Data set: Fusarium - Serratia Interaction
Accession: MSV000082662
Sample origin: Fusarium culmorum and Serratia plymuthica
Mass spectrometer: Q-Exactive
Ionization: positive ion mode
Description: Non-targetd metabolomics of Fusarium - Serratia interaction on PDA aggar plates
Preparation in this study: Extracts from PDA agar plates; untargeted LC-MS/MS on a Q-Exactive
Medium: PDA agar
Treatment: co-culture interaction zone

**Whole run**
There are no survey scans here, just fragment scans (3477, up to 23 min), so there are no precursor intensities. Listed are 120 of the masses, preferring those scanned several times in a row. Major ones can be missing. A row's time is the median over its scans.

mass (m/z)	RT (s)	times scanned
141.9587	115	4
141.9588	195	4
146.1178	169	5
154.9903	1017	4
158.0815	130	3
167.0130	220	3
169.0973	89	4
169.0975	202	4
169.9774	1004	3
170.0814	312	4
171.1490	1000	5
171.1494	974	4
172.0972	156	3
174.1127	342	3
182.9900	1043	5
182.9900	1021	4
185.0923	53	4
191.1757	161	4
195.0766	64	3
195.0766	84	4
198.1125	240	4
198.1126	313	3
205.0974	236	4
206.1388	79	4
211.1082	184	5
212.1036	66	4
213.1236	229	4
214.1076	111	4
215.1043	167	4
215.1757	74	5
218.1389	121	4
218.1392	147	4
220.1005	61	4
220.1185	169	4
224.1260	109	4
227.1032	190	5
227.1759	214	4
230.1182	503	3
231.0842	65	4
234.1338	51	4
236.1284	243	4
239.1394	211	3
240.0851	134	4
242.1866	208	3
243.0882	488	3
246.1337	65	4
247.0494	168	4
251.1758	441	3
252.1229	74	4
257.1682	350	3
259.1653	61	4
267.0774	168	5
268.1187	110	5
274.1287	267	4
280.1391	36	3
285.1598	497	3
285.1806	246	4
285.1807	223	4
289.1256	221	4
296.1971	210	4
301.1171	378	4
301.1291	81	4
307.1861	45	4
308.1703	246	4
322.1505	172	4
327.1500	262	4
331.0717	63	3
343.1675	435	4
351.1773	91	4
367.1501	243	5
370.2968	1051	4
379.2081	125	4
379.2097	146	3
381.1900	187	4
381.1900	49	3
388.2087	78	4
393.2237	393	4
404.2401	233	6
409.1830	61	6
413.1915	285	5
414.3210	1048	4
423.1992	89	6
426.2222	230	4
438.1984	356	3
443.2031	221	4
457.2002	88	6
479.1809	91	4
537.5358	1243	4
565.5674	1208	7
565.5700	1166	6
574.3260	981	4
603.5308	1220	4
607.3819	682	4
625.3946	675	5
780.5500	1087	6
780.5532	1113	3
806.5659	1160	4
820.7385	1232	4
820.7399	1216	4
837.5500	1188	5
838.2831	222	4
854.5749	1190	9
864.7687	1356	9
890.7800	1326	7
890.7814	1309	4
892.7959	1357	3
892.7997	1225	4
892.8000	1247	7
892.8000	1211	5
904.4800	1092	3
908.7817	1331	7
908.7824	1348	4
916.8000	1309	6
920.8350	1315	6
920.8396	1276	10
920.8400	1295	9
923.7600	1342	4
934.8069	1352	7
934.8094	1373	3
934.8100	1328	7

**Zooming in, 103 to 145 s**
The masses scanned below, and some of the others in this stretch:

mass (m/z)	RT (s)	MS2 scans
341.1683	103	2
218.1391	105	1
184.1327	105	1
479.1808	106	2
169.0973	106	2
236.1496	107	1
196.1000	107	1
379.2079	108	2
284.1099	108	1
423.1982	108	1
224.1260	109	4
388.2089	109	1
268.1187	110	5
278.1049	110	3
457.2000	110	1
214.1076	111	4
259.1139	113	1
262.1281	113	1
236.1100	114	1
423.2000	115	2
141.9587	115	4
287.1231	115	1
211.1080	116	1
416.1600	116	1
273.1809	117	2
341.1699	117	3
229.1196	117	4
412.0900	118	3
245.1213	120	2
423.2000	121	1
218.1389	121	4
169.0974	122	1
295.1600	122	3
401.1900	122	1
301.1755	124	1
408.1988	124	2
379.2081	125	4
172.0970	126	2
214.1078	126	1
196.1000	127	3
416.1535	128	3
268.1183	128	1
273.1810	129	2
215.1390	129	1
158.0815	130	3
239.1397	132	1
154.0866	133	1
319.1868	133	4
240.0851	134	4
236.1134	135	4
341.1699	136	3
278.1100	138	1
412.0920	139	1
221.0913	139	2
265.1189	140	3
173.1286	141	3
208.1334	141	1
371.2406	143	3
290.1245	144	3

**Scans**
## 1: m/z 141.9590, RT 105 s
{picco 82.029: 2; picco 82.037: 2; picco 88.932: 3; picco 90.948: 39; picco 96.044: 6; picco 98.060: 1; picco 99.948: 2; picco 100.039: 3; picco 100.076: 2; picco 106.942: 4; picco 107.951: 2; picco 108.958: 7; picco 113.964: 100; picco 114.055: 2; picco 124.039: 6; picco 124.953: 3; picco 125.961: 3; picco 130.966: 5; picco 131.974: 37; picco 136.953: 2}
Likely inorganic or metal-containing ion. Estimated probability 0.80.

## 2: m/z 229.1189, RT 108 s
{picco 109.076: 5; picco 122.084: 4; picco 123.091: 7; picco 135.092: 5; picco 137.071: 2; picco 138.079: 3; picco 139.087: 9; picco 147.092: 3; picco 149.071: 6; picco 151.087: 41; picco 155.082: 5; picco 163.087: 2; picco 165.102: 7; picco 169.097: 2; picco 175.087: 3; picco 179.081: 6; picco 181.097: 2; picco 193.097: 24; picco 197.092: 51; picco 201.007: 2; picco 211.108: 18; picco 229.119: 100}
Fragments: 211.108 C10H15N2O3+, 197.092 C9H13N2O3+, 193.097 C10H13N2O2+, 151.087 C8H11N2O+. Best ion formula, uncertain: C10H17N2O4+. Estimated probability 0.63.

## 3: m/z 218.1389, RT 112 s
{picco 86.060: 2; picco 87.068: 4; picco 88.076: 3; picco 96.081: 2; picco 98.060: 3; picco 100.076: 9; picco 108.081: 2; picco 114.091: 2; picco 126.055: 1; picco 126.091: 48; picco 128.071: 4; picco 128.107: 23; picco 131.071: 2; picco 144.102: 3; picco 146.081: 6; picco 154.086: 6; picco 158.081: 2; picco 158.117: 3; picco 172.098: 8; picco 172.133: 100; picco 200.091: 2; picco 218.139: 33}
Peaks explained: 172.133 C9H18NO2+, 126.091 C7H12NO+, 100.076 C5H10NO+. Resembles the [M+H]+ spectrum of a known compound (O=C(O)C1CCCN1CC(O)C(O)CO, m/z 220.1179); the precursor differs by +CH2 -O. 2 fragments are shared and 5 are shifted. Likely C10H19NO4, observed as [M+H]+. The formula is firmer than the structure.

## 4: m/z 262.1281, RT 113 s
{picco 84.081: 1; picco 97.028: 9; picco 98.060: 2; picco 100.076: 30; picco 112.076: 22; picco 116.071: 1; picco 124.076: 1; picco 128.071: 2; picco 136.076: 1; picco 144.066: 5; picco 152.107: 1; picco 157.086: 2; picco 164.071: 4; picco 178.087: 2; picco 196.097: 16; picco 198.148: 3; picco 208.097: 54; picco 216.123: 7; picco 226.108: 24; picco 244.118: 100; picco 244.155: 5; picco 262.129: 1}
Assigned ions: 244.118 C11H18NO5+, 226.108 C11H16NO4+, 208.097 C11H14NO3+, 196.097 C10H14NO3+, 112.076 C6H10NO+, 100.076 C5H10NO+. C11H20NO6+; most likely C11H19NO6 as [M+H]+. No structure assigned. Estimated probability 0.98. Likely class: Organooxygen compounds.
Structure candidates for C11H19NO6 [M+H]+, most likely first:
  O=C1CCCCN1CC1(O)OC(CO)C(O)C1O (in silico): 0.12
  CC1CCC(=O)N1CC1(O)OCC(O)C(O)C1O: 0.07
  O=C1CCCCN1CC1(O)OCC(O)C(O)C1O (in silico): 0.05
  O=C1CCCCN1C1OC(CO)C(O)C(O)C1O: 0.05
  other: 0.71

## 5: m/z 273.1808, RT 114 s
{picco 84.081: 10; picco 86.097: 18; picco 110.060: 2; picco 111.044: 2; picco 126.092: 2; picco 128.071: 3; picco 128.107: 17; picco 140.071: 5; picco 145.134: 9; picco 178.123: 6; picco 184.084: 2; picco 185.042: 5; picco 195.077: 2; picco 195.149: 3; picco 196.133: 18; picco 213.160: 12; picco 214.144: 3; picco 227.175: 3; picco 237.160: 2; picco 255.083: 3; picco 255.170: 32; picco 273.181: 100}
Assigned product ions: 255.170 C13H23N2O3+, 213.160 C11H21N2O2+, 196.133 C11H18NO2+, 128.107 C7H14NO+, 86.097 C5H12N+, 84.081 C5H10N+. C13H25N2O4+; most likely C13H24N2O4 as [M+H]+. No structure assigned. Estimated probability 0.98.
Structure candidates for C13H24N2O4 [M+H]+, most likely first:
  CC(=O)NCCCCCNC(=O)CCCCC(=O)O (in silico): 0.19
  other: 0.81

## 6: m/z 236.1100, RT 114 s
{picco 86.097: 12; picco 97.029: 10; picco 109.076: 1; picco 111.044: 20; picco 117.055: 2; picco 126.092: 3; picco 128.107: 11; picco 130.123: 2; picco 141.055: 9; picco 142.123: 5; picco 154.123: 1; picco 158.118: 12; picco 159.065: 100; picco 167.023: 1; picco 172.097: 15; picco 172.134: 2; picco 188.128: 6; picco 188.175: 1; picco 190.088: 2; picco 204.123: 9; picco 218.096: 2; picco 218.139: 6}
Fragments with one fitting formula: 86.097 C5H12N+. No formula scored well. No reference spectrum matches.

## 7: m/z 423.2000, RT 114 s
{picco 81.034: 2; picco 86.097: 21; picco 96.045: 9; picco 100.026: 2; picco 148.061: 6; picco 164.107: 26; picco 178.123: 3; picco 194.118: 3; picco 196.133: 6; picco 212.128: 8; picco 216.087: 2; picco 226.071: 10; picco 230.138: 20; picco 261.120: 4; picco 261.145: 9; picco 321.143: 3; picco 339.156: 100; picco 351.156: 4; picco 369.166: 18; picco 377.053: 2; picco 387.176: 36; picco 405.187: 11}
C17H31N2O10+; most likely C17H30N2O10 as [M+H]+. No structure assigned. Estimated probability 1.00. Likely class: Carboxylic acids and derivatives.
Structure candidates for C17H30N2O10 [M+H]+, most likely first:
  CC(C)CC(NCC(=O)C(O)C(O)C(O)CO)C(=O)NC(CCC(=O)O)C(=O)O (in silico): 0.14
  N-Fructosyl isoleucylglutamate, CCC(C)C(NCC1(O)OCC(O)C(O)C1O)C(=O)NC(CCC(=O)O)C(=O)O: 0.05
  CCC(C)C(NCC(=O)C(O)C(O)C(O)CO)C(=O)NC(CCC(=O)O)C(=O)O (in silico): 0.03
  other: 0.78

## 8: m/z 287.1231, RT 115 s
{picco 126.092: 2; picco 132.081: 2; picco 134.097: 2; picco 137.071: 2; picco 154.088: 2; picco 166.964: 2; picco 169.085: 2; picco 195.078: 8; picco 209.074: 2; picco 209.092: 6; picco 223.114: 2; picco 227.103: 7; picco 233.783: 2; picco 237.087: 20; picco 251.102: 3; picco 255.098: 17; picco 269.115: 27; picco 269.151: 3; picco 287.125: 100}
Neutral losses: CH4O to 255.098, 2 H2O to 251.102, C2H4O2 to 227.103. C12H19N2O6+; most likely C12H18N2O6 as [M+H]+. No structure assigned. A better scan would help confirm this. Estimated probability 0.77.

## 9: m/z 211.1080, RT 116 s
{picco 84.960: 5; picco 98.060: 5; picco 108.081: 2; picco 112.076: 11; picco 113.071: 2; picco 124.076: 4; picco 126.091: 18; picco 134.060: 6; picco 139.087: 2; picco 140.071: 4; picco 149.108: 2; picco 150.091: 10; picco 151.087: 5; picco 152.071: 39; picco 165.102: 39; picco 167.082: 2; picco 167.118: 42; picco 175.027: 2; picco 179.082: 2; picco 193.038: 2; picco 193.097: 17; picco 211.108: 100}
Fragments: 193.097 C10H13N2O2+, 167.118 C9H15N2O+, 165.102 C9H13N2O+, 152.071 C8H10NO2+, 126.091 C7H12NO+, 112.076 C6H10NO+. Composition C10H15N2O3+; not identified further. Estimated probability 1.00.

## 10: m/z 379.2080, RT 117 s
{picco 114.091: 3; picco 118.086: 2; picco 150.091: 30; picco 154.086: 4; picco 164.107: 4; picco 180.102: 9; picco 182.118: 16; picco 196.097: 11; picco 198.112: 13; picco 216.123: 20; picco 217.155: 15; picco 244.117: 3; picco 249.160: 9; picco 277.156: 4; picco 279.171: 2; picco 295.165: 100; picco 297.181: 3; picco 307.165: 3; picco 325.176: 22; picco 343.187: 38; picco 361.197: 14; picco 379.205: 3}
Fragment formulas: 343.187 C16H27N2O6+, 295.165 C15H23N2O4+. C16H31N2O8+; most likely C16H30N2O8 as [M+H]+. No structure assigned. Estimated probability 0.99. Likely class: Carboxylic acids and derivatives.
Structure candidates for C16H30N2O8 [M+H]+, most likely first:
  CC(C)C(NC(=O)C(NCC(=O)C(O)C(O)C(O)CO)C(C)C)C(=O)O (in silico): 0.15
  CC(C)C(NC(=O)C(NCC1(O)OCC(O)C(O)C1O)C(C)C)C(=O)O (in silico): 0.04
  other: 0.81

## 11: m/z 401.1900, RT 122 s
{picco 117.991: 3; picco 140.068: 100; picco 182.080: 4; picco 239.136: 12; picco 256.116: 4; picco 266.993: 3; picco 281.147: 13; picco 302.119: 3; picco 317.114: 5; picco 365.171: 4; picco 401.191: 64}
Elutes with scan 10, and together they fit one molecule, C16H30N2O8, as [M+H]+ there and [M+Na]+ here. So this ion is probably C16H30N2NaO8+.

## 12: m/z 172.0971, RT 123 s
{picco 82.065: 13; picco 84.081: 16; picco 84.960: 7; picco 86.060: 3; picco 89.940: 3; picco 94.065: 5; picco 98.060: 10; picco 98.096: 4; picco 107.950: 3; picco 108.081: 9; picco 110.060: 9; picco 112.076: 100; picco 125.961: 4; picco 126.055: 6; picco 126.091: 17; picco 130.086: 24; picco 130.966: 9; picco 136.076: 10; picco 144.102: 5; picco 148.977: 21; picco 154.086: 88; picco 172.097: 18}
Fragments: 154.086 C8H12NO2+, 130.086 C6H12NO2+, 112.076 C6H10NO+. Composition C8H14NO3+; not identified further. Estimated probability 1.00.

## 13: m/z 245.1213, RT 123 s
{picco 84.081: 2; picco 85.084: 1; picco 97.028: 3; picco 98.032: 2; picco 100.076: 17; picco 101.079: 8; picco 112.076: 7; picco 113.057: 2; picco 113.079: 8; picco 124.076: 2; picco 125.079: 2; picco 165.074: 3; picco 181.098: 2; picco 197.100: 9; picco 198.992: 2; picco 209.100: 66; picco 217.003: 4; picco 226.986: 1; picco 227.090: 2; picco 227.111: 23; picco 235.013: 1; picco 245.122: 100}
Neutral losses: H2O to 227.111, 2 H2O to 209.100, C5H8O4 to 113.079. Best ion formula, uncertain: C11H18NO5+. The selected precursor is its M+1 isotope peak.

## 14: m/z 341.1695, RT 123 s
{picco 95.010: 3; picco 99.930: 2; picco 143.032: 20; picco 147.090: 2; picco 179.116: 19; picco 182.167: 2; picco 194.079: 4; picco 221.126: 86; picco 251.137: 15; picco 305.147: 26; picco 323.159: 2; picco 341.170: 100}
Neutral losses: C6H10O5 to 179.116. Best ion formula, uncertain: C14H26N2NaO6+. Another ion of the same compound would help confirm this. Estimated probability 0.58.

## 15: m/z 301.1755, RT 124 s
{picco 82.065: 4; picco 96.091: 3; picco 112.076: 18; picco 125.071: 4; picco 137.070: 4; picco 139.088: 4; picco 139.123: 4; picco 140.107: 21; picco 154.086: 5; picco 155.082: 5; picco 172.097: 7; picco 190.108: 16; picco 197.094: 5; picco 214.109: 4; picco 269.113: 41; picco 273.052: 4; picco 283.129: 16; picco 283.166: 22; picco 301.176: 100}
Neutral losses: H2O to 283.166. Composition C14H25N2O5+; not identified further. Another ion of the same compound would help confirm this. Estimated probability 0.94.

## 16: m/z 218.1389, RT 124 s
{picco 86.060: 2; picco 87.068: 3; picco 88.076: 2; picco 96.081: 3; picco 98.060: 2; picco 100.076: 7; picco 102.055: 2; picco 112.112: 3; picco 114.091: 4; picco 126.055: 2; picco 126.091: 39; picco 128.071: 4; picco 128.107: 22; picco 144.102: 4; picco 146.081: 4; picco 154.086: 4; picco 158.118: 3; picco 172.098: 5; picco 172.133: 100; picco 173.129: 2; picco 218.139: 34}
Fragments: 172.133 C9H18NO2+, 146.081 C6H12NO3+, 128.107 C7H14NO+, 100.076 C5H10NO+. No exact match. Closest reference: Bicine, O=C(O)CN(CCO)CCO ([M+H]+ 164.0917), shifted by +54.0470 (+C4H6). 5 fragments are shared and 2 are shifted. So [M+H]+ of C10H19NO4. The link is tentative.

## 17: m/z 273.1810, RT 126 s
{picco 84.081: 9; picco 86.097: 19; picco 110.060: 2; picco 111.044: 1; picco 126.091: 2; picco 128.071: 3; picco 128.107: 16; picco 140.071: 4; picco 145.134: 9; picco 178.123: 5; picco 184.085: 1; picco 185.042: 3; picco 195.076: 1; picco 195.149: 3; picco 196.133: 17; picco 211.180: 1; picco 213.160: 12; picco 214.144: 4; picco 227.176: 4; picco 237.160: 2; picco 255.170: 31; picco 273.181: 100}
Fragments: 255.170 C13H23N2O3+, 196.133 C11H18NO2+, 128.107 C7H14NO+, 86.097 C5H12N+. C13H25N2O4+; most likely C13H24N2O4 as [M+H]+. No structure assigned. Estimated probability 0.98.
Structure candidates for C13H24N2O4 [M+H]+, most likely first:
  CC(=O)NCCCCCNC(=O)CCCCC(=O)O (in silico): 0.19
  other: 0.81

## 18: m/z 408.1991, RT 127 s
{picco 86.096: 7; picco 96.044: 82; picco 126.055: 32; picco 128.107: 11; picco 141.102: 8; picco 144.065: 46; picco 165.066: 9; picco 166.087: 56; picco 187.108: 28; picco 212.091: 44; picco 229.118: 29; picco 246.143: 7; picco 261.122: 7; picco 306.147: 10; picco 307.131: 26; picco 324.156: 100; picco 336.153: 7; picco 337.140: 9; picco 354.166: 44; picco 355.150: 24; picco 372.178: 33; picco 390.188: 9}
Assigned ions: 324.156 C15H22N3O5+, 166.087 C9H12NO2+, 144.065 C6H10NO3+, 96.044 C5H6NO+. C16H30N3O9+; most likely C16H29N3O9 as [M+H]+. No structure assigned. Estimated probability 0.98.

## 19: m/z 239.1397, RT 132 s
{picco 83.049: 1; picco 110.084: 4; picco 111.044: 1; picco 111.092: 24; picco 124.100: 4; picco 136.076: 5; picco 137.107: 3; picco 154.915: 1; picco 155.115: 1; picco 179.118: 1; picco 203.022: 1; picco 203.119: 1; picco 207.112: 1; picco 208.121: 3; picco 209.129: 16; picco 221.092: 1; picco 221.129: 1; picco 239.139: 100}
Neutral losses: CH2O to 209.129. Ranked ion formulas (unconfirmed): C12H19N2O3+ 0.87. The first would be C12H18N2O3 as [M+H]+. Under C12H19N2O3+: assigned ions: 209.129 C11H17N2O2+, 111.092 C6H11N2+. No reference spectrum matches.

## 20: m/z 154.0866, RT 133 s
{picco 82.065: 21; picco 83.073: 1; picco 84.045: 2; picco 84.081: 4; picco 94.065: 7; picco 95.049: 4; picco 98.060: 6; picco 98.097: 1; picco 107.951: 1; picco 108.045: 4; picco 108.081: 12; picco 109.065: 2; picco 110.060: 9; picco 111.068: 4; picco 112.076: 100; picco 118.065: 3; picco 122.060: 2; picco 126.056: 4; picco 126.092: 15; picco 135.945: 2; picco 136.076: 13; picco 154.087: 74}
Fragments: 136.076 C8H10NO+, 126.092 C7H12NO+, 112.076 C6H10NO+, 110.060 C6H8NO+, 108.081 C7H10N+, 82.065 C5H8N+. Composition C8H12NO2+; not identified further. Estimated probability 1.00.

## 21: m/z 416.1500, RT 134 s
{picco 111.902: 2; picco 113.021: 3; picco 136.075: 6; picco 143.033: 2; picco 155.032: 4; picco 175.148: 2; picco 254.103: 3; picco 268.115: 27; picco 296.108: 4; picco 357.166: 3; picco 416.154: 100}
No formula scored well. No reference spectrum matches.

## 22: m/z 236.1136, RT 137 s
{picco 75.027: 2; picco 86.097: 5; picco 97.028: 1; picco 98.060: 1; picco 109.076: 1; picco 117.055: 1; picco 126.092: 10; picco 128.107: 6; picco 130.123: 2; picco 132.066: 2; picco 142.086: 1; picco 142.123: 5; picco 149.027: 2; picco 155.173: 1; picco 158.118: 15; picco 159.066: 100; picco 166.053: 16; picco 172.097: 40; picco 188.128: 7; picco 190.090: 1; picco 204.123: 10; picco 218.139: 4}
Assigned ions: 172.097 C8H14NO3+, 159.066 C7H11O4+, 158.118 C8H16NO2+. Composition C9H18NO6+; not identified further. Estimated probability 0.94.

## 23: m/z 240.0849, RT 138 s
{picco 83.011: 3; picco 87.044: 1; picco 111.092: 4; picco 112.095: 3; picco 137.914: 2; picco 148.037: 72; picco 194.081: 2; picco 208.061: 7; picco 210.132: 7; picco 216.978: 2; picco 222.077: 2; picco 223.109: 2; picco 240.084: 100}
Ranked ion formulas (unconfirmed): C9H15NNaO5+ 0.16. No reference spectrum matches.

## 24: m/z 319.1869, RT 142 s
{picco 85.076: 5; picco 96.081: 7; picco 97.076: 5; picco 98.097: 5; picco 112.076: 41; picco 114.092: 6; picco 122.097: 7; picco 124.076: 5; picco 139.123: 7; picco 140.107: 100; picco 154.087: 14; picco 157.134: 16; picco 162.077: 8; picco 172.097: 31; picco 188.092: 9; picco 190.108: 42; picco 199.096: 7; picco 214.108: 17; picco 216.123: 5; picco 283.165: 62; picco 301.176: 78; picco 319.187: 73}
Assigned ions: 301.176 C14H25N2O5+, 283.165 C14H23N2O4+, 190.108 C8H16NO4+, 172.097 C8H14NO3+, 140.107 C8H14NO+, 112.076 C6H10NO+. C14H27N2O6+; most likely C14H26N2O6 as [M+H]+. No structure assigned. Estimated probability 0.76.

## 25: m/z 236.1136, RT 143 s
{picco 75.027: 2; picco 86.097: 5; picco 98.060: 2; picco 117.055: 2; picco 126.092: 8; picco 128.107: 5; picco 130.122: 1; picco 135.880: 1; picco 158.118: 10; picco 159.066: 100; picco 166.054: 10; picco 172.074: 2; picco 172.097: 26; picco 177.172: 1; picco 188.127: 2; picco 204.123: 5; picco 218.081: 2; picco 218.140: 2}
Peaks explained: 172.097 C8H14NO3+, 159.066 C7H11O4+. Composition C9H18NO6+; not identified further. Estimated probability 1.00.

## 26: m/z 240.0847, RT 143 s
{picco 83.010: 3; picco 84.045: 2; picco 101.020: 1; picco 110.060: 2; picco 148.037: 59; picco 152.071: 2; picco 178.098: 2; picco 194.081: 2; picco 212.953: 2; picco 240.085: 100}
Ranked ion formulas (unconfirmed): C9H15NNaO5+ 0.19. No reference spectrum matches.

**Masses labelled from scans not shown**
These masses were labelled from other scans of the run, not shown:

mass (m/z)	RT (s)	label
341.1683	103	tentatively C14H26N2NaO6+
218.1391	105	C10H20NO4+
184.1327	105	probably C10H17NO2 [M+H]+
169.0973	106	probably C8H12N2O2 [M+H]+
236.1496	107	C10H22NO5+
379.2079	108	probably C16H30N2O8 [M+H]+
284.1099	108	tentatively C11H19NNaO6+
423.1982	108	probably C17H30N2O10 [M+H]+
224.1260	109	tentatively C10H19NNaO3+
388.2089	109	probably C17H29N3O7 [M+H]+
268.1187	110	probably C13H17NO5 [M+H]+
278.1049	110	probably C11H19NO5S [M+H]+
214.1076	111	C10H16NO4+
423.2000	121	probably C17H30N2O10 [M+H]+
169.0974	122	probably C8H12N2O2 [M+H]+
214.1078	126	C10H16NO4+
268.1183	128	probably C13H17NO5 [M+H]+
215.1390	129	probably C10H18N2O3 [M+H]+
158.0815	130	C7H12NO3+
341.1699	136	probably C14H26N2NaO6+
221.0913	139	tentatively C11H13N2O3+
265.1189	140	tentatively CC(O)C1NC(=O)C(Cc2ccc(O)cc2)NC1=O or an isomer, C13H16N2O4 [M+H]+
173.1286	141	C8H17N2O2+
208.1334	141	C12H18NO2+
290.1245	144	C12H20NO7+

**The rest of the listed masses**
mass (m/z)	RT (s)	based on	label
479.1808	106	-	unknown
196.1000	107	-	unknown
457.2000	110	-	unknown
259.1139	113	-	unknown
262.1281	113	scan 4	probably C11H19NO6 [M+H]+
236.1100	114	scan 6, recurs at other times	unknown (perhaps background, or a peak's tail)
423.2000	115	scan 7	probably C17H30N2O10 [M+H]+
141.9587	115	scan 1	probably an inorganic or metal-containing ion
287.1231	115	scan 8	probably C12H18N2O6 [M+H]+
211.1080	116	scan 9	C10H15N2O3+
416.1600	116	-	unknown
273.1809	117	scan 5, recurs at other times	probably C13H24N2O4 [M+H]+ (perhaps background, or a peak's tail)
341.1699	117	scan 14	tentatively C14H26N2NaO6+
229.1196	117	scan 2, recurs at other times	tentatively C10H17N2O4+ (perhaps background, or a peak's tail)
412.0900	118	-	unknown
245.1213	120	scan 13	perhaps an isotope peak of C11H18NO5+
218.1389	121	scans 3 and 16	probably C10H19NO4 [M+H]+
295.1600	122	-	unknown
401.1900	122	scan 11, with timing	probably [M+Na]+ of the molecule that gives 379.2081 (C16H30N2O8)
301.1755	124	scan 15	probably C14H25N2O5+
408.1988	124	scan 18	probably C16H29N3O9 [M+H]+
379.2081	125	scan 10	probably C16H30N2O8 [M+H]+
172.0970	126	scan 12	C8H14NO3+
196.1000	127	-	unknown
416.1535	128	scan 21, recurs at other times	unknown (perhaps background, or a peak's tail)
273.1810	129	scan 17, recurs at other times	probably C13H24N2O4 [M+H]+ (perhaps background, or a peak's tail)
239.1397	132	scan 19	unknown
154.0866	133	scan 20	C8H12NO2+
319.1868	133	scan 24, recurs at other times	probably C14H26N2O6 [M+H]+ (perhaps background, or a peak's tail)
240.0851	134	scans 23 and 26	unknown
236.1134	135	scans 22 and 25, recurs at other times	C9H18NO6+ (perhaps background, or a peak's tail)
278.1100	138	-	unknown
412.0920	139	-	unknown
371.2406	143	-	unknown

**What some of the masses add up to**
- At 125 s, 2 masses probably come from one molecule, C16H30N2O8: 379.2081 [M+H]+ and 401.1900 [M+Na]+.